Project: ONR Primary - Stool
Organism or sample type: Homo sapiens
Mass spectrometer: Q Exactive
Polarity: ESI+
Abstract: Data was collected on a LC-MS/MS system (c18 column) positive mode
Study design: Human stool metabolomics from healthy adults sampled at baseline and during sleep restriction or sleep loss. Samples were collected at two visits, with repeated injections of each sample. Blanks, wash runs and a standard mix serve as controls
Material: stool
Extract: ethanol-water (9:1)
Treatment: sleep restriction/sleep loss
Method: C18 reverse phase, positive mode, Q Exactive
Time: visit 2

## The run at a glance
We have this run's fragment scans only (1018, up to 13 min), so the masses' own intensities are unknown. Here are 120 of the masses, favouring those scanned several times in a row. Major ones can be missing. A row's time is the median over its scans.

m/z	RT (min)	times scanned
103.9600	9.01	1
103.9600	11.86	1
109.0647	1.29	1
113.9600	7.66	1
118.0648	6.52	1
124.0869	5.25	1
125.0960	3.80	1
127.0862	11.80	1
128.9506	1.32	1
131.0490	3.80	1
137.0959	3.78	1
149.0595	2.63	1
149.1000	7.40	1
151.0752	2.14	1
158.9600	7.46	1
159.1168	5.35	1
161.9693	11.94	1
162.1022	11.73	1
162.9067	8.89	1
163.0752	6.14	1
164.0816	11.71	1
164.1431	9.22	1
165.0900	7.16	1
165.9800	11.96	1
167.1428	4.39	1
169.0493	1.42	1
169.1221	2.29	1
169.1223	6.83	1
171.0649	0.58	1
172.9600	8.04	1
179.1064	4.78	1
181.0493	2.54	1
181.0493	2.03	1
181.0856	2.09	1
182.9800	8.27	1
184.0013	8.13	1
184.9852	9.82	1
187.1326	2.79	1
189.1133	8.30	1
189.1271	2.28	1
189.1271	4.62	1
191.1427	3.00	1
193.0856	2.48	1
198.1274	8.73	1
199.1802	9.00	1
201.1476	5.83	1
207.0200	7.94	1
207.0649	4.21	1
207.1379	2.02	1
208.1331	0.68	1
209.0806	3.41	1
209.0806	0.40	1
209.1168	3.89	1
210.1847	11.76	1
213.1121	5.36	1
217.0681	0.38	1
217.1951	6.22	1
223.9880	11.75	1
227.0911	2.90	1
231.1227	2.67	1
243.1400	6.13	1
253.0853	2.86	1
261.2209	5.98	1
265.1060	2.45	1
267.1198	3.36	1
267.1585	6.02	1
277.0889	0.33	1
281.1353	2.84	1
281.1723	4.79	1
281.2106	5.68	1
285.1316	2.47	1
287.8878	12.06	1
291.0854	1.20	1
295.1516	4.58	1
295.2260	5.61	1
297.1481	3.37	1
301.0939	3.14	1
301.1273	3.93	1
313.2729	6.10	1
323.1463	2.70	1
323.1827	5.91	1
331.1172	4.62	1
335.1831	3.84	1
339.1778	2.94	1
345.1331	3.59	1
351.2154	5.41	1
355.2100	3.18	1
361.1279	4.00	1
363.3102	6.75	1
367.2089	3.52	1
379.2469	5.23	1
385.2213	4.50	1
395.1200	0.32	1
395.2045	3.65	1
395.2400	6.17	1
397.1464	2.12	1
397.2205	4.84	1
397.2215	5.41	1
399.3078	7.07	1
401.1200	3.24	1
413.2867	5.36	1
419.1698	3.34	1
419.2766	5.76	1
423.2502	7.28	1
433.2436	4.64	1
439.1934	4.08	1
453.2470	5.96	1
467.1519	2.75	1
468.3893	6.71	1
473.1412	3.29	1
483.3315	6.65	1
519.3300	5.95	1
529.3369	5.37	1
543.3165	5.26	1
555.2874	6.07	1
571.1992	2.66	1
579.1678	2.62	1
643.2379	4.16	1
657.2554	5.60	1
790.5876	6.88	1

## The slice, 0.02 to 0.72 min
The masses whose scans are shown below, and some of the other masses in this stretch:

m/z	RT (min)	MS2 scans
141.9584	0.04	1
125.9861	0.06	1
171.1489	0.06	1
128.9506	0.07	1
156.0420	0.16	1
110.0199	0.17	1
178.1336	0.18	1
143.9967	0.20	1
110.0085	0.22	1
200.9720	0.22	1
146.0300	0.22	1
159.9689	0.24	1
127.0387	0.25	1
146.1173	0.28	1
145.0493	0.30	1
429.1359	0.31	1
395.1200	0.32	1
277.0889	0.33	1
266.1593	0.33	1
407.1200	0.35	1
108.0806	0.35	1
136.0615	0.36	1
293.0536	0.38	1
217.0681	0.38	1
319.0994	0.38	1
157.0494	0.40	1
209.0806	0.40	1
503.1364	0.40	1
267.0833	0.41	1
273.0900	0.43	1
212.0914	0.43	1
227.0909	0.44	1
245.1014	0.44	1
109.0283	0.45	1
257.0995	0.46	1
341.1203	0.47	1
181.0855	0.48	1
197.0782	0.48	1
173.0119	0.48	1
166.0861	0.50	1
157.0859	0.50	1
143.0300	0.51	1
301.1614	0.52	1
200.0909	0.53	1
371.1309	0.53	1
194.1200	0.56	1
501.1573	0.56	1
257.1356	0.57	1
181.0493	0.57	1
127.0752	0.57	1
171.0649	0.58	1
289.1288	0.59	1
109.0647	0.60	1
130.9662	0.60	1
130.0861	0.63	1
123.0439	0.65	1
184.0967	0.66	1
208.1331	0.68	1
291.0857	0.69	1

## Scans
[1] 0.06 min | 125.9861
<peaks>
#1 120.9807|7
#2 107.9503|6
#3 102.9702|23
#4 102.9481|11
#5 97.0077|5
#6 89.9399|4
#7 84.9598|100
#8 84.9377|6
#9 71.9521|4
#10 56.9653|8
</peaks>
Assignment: Likely inorganic or metal-containing ion. (p = 0.80)

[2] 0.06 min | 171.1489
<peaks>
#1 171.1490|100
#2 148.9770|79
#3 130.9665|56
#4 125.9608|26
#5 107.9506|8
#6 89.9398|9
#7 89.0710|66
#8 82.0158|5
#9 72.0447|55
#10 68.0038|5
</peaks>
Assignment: Best ion formula, uncertain: C9H19N2O+.

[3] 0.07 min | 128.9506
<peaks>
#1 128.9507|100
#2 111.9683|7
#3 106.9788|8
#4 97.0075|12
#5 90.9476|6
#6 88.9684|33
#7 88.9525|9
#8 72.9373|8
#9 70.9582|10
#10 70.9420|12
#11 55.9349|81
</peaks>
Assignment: Likely inorganic or metal-containing ion. (p = 0.80)

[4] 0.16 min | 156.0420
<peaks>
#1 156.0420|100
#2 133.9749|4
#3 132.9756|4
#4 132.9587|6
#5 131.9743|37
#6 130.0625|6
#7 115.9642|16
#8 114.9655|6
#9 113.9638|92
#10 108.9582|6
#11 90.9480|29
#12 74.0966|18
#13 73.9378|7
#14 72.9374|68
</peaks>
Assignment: Likely inorganic or metal-containing ion. A better scan would help confirm this. (p = 0.78)

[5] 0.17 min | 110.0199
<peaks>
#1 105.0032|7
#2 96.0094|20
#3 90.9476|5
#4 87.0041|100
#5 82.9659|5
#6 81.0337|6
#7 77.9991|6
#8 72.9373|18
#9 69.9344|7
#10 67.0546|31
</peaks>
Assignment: Likely inorganic or metal-containing ion. A better scan would help confirm this. (p = 0.90)

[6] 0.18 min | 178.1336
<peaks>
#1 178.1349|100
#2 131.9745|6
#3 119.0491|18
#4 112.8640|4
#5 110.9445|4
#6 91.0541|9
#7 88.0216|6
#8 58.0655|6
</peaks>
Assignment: Best ion formula, uncertain: C10H16N3+. This spectrum alone may not be enough to confirm it.

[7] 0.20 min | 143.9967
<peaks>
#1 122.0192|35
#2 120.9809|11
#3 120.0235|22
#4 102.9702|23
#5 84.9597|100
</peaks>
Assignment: Likely inorganic or metal-containing ion. A better scan would help confirm this. (p = 0.78)

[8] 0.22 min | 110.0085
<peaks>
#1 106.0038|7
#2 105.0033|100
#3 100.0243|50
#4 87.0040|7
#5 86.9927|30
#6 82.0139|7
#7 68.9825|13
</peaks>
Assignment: Reads as magnesium adduct ion (MgC3H4NO2+). (p = 0.96)

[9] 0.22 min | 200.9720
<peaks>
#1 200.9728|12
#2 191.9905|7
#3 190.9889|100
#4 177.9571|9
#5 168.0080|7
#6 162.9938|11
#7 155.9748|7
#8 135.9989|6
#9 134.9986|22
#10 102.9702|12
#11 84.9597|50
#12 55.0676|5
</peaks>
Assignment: Reads as calcium adduct ion (CaC8H3NO3+). (p = 0.93)

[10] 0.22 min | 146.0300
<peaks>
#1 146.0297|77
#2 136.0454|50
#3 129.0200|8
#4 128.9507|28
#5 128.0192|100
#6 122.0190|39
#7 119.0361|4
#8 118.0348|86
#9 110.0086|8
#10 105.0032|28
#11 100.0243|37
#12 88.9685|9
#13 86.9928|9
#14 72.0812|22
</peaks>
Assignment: Reads as magnesium adduct ion (MgC3H8NO4+). (p = 0.95)

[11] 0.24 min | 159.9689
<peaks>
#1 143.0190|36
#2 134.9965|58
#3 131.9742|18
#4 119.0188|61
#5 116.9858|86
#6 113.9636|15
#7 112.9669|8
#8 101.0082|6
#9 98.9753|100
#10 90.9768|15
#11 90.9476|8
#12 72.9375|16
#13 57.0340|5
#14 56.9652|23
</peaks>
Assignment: Reads as iron adduct ion (FeC3H6NO3+). A better scan would help confirm this. (p = 0.95)

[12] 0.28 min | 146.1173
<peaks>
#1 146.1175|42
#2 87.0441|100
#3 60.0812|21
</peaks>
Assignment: [M]+ of C7H16NO2; best candidate, uncertain: Deoxycarnitine, C[N+](C)(C)CCCC(=O)O. (p = 0.61).
Possible structures for C7H16NO2 [M]+ (probability): 61% Deoxycarnitine, C[N+](C)(C)CCCC(=O)O; 10% Acetylcholine, CC(=O)OCC[N+](C)(C)C; 29% other
Peaks: 146.1175 precursor; 87.0441 C4H7O2+ (C3H9N lost); 60.0812 C3H10N+ (C4H6O2 lost)

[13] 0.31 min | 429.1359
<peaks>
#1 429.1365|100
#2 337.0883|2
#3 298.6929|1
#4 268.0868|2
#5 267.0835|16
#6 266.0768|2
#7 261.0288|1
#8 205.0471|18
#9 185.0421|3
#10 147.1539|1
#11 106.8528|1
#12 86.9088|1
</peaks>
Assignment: Ion C17H26NaO11+, likely [M+Na]+ of C17H26O11; structure open. (p = 0.76).
Possible structures for C17H26O11 [M+Na]+ (probability): 48% COc1cc(C(O)C(O)CO)cc(OC)c1OC1OC(CO)C(O)C(O)C1O; 52% other
Peaks: 429.1365 precursor; 337.0883 C14H18NaO8+ (C3H8O3 lost); 267.0835 C11H16NaO6+ (C6H10O5 lost); 205.0471 C9H10NaO4+; 185.0421 C6H10NaO5+

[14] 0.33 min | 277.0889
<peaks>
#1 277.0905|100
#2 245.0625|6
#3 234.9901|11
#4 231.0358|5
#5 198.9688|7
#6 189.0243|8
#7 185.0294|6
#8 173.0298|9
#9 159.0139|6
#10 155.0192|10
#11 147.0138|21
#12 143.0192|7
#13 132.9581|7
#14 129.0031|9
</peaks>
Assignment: Losses from the precursor: CH4O to 245.0625. No confident formula. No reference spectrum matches.

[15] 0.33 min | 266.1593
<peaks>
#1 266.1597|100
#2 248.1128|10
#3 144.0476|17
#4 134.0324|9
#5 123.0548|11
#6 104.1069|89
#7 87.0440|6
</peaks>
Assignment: Tentatively C[N+](C)(C)CCOC1OC(CO)C(O)C(O)C1O or a related isomer (C11H24NO6, [M]+). (p = 0.53). Likely class: Organooxygen compounds.
Peaks: 266.1597 precursor; 104.1069 C5H14NO+ (C6H10O5 lost); 87.0440 C4H7O2+ (C7H17NO4 lost)

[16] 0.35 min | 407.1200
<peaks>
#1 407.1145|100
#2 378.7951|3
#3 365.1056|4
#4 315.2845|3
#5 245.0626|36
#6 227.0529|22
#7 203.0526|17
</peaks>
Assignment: Formula candidates: C18H23N4O3S2+ 0.33. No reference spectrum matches.

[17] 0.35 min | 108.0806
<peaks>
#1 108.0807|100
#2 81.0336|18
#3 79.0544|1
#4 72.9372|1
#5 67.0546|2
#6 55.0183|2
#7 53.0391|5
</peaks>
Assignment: Composition C7H10N+; not identified further.

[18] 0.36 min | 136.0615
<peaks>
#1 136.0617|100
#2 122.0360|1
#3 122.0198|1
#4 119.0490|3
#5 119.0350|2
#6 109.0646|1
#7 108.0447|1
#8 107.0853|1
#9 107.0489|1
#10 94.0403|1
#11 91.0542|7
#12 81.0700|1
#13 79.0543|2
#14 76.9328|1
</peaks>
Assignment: Best ion formula, uncertain: C5H6N5+.

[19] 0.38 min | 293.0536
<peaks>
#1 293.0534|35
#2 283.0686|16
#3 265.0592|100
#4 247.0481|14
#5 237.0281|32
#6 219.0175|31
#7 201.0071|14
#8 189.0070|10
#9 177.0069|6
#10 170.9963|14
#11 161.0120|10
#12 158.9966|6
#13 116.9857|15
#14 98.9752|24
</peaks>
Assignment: Reads as calcium adduct ion (CaC9H17O8+). (p = 0.96)

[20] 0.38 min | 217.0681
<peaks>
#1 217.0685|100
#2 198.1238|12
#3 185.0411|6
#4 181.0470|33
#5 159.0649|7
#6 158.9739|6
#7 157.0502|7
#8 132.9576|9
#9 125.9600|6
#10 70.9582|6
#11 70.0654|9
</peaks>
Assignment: Losses from the precursor: CH4O to 185.0411, 2 H2O to 181.0470. Fragments with one fitting formula: 70.0654 C4H8N+. No confident formula. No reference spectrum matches.

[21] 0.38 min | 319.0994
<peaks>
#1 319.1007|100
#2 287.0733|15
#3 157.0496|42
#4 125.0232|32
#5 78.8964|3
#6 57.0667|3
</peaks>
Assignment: Losses from the precursor: CH4O to 287.0733. Fragments with one fitting formula: 157.0496 C7H9O4+, 125.0232 C6H5O3+. Formula candidates: C17H19O4S+ 0.47; C11H20NaO9+ 0.41. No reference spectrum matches.

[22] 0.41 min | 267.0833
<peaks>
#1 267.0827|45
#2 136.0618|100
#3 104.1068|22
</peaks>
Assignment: Composition C11H16NaO6+; not identified further. Another ion of the same compound would help confirm this. Much of the strong signal is not assigned to this ion.

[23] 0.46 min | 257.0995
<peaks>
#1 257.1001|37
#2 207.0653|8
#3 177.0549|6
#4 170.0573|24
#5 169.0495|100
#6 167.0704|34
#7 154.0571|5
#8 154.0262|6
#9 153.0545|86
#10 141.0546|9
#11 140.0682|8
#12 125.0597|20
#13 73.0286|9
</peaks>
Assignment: Fragments with one fitting formula: 73.0286 C3H5O2+. Formula candidates: C10H18NaO6+ 0.10. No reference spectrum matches.

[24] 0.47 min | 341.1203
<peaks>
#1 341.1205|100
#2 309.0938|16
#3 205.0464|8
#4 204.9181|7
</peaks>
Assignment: Best ion formula, uncertain: C14H22NaO8+. (p = 0.77).
Possible structures for C14H22O8 [M+Na]+ (probability): 14% tetramethyl 2-propan-2-ylpropane-1,1,3,3-tetracarboxylate, COC(=O)C(C(=O)OC)C(C(C)C)C(C(=O)OC)C(=O)OC; 86% other
Peaks: 341.1205 precursor; 309.0938 C13H18NaO7+ (CH4O lost); 205.0464 C9H10NaO4+ (C5H12O4 lost)

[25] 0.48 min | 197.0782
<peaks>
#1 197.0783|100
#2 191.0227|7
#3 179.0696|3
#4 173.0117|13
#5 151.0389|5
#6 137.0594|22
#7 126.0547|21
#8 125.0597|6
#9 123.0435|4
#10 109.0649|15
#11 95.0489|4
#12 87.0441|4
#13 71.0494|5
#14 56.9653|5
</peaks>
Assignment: Composition C8H14NaO4+; not identified further. Another ion of the same compound would help confirm this.

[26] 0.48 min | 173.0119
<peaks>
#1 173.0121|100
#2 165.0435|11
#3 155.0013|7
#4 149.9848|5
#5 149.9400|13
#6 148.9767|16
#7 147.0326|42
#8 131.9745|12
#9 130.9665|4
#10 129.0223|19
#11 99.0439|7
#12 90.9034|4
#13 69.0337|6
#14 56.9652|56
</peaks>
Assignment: Reads as calcium adduct ion (CaC5H9O4+). (p = 0.51)

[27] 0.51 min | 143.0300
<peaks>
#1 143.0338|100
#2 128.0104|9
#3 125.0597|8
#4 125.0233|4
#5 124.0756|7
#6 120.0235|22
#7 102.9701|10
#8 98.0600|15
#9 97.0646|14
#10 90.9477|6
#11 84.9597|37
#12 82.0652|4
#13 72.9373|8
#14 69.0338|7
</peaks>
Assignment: No confident formula. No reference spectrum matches.

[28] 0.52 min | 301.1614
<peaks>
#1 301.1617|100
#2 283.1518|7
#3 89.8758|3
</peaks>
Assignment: Composition C13H26NaO6+; not identified further. A better scan would help confirm this. (p = 0.91).
Peaks: 301.1617 precursor; 283.1518 C13H24NaO5+ (H2O lost)

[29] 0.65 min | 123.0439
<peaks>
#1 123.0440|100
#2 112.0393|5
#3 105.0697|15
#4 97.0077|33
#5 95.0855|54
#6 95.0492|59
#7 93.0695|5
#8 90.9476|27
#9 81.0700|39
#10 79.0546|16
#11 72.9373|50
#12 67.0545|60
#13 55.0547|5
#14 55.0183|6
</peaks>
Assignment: Ion C7H7O2+, likely [M+H]+ of C7H6O2; structure open.

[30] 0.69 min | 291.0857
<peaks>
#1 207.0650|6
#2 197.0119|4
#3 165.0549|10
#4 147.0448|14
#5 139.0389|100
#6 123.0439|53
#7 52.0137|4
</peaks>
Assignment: Likely epicatechin, Oc1cc(O)c2c(c1)OC(c1ccc(O)c(O)c1)C(O)C2 (C15H14O6, [M+H]+). (p = 0.83). Likely class: Flavonoids.
Possible structures for C15H14O6 [M+H]+ (probability): 83% epicatechin, Oc1cc(O)c2c(c1)OC(c1ccc(O)c(O)c1)C(O)C2; 17% other
Peaks: 207.0650 C11H11O4+ (C4H4O2 lost); 165.0549 C9H9O3+ (C6H6O3 lost); 147.0448 C9H7O2+ (C6H8O4 lost); 139.0389 C7H7O3+ (C8H8O3 lost); 123.0439 C7H7O2+ (C8H8O4 lost)

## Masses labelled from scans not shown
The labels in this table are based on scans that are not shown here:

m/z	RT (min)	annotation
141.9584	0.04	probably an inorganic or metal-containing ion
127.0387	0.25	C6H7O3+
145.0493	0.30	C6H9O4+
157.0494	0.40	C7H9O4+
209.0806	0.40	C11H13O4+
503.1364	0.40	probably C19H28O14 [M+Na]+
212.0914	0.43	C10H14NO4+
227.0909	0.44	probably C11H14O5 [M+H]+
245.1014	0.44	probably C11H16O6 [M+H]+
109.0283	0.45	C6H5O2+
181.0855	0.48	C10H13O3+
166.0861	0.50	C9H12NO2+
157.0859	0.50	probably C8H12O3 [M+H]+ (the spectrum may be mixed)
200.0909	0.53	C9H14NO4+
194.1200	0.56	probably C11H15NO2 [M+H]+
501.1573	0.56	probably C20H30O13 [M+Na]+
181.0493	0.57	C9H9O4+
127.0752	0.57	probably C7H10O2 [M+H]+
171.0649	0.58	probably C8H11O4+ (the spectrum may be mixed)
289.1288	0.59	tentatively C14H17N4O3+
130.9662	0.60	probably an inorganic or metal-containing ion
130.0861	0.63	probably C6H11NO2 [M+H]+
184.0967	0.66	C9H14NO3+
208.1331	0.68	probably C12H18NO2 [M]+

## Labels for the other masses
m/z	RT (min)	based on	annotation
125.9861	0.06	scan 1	probably an inorganic or metal-containing ion
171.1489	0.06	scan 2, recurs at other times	tentatively C9H19N2O+ (perhaps background, or a peak's tail)
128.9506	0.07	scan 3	probably an inorganic or metal-containing ion
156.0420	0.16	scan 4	probably an inorganic or metal-containing ion
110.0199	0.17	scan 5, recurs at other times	probably an inorganic or metal-containing ion (perhaps background, or a peak's tail)
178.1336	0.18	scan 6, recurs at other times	tentatively C10H16N3+ (perhaps background, or a peak's tail)
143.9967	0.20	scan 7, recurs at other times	probably an inorganic or metal-containing ion (perhaps background, or a peak's tail)
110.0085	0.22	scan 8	probably a magnesium adduct ion
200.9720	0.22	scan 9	probably a calcium adduct ion
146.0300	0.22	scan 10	probably a magnesium adduct ion
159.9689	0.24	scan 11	probably an iron adduct ion
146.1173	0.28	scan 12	tentatively Deoxycarnitine, C7H16NO2 [M]+
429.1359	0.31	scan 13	probably C17H26O11 [M+Na]+
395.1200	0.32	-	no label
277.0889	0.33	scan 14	no label
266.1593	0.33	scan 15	tentatively C[N+](C)(C)CCOC1OC(CO)C(O)C(O)C1O or an isomer, C11H24NO6 [M]+
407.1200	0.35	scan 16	no label
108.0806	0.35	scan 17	probably C7H10N+
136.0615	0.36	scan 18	tentatively C5H6N5+
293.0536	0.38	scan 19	probably a calcium adduct ion
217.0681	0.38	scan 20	no label
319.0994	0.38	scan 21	no label
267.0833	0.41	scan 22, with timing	probably [M+Na]+ of the molecule that gives 245.1014 (C11H16O6)
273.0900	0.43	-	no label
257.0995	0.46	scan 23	no label
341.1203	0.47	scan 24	tentatively C14H22NaO8+
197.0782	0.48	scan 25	probably C8H14NaO4+
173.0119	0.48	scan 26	probably a calcium adduct ion
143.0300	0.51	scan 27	no label
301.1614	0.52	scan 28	probably C13H26NaO6+
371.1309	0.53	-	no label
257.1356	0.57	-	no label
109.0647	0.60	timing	probably [M+H-H2O]+ of the molecule that gives 127.0752 (C7H10O2)
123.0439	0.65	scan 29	probably C7H6O2 [M+H]+
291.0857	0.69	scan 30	likely epicatechin, C15H14O6 [M+H]+

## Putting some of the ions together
- At 0.44 min, 2 masses probably come from one molecule, C11H16O6: 245.1014 [M+H]+ and 267.0833 [M+Na]+.
- At 0.57 min, 2 masses probably come from one molecule, C7H10O2: 127.0752 [M+H]+ and 109.0647 [M+H-H2O]+.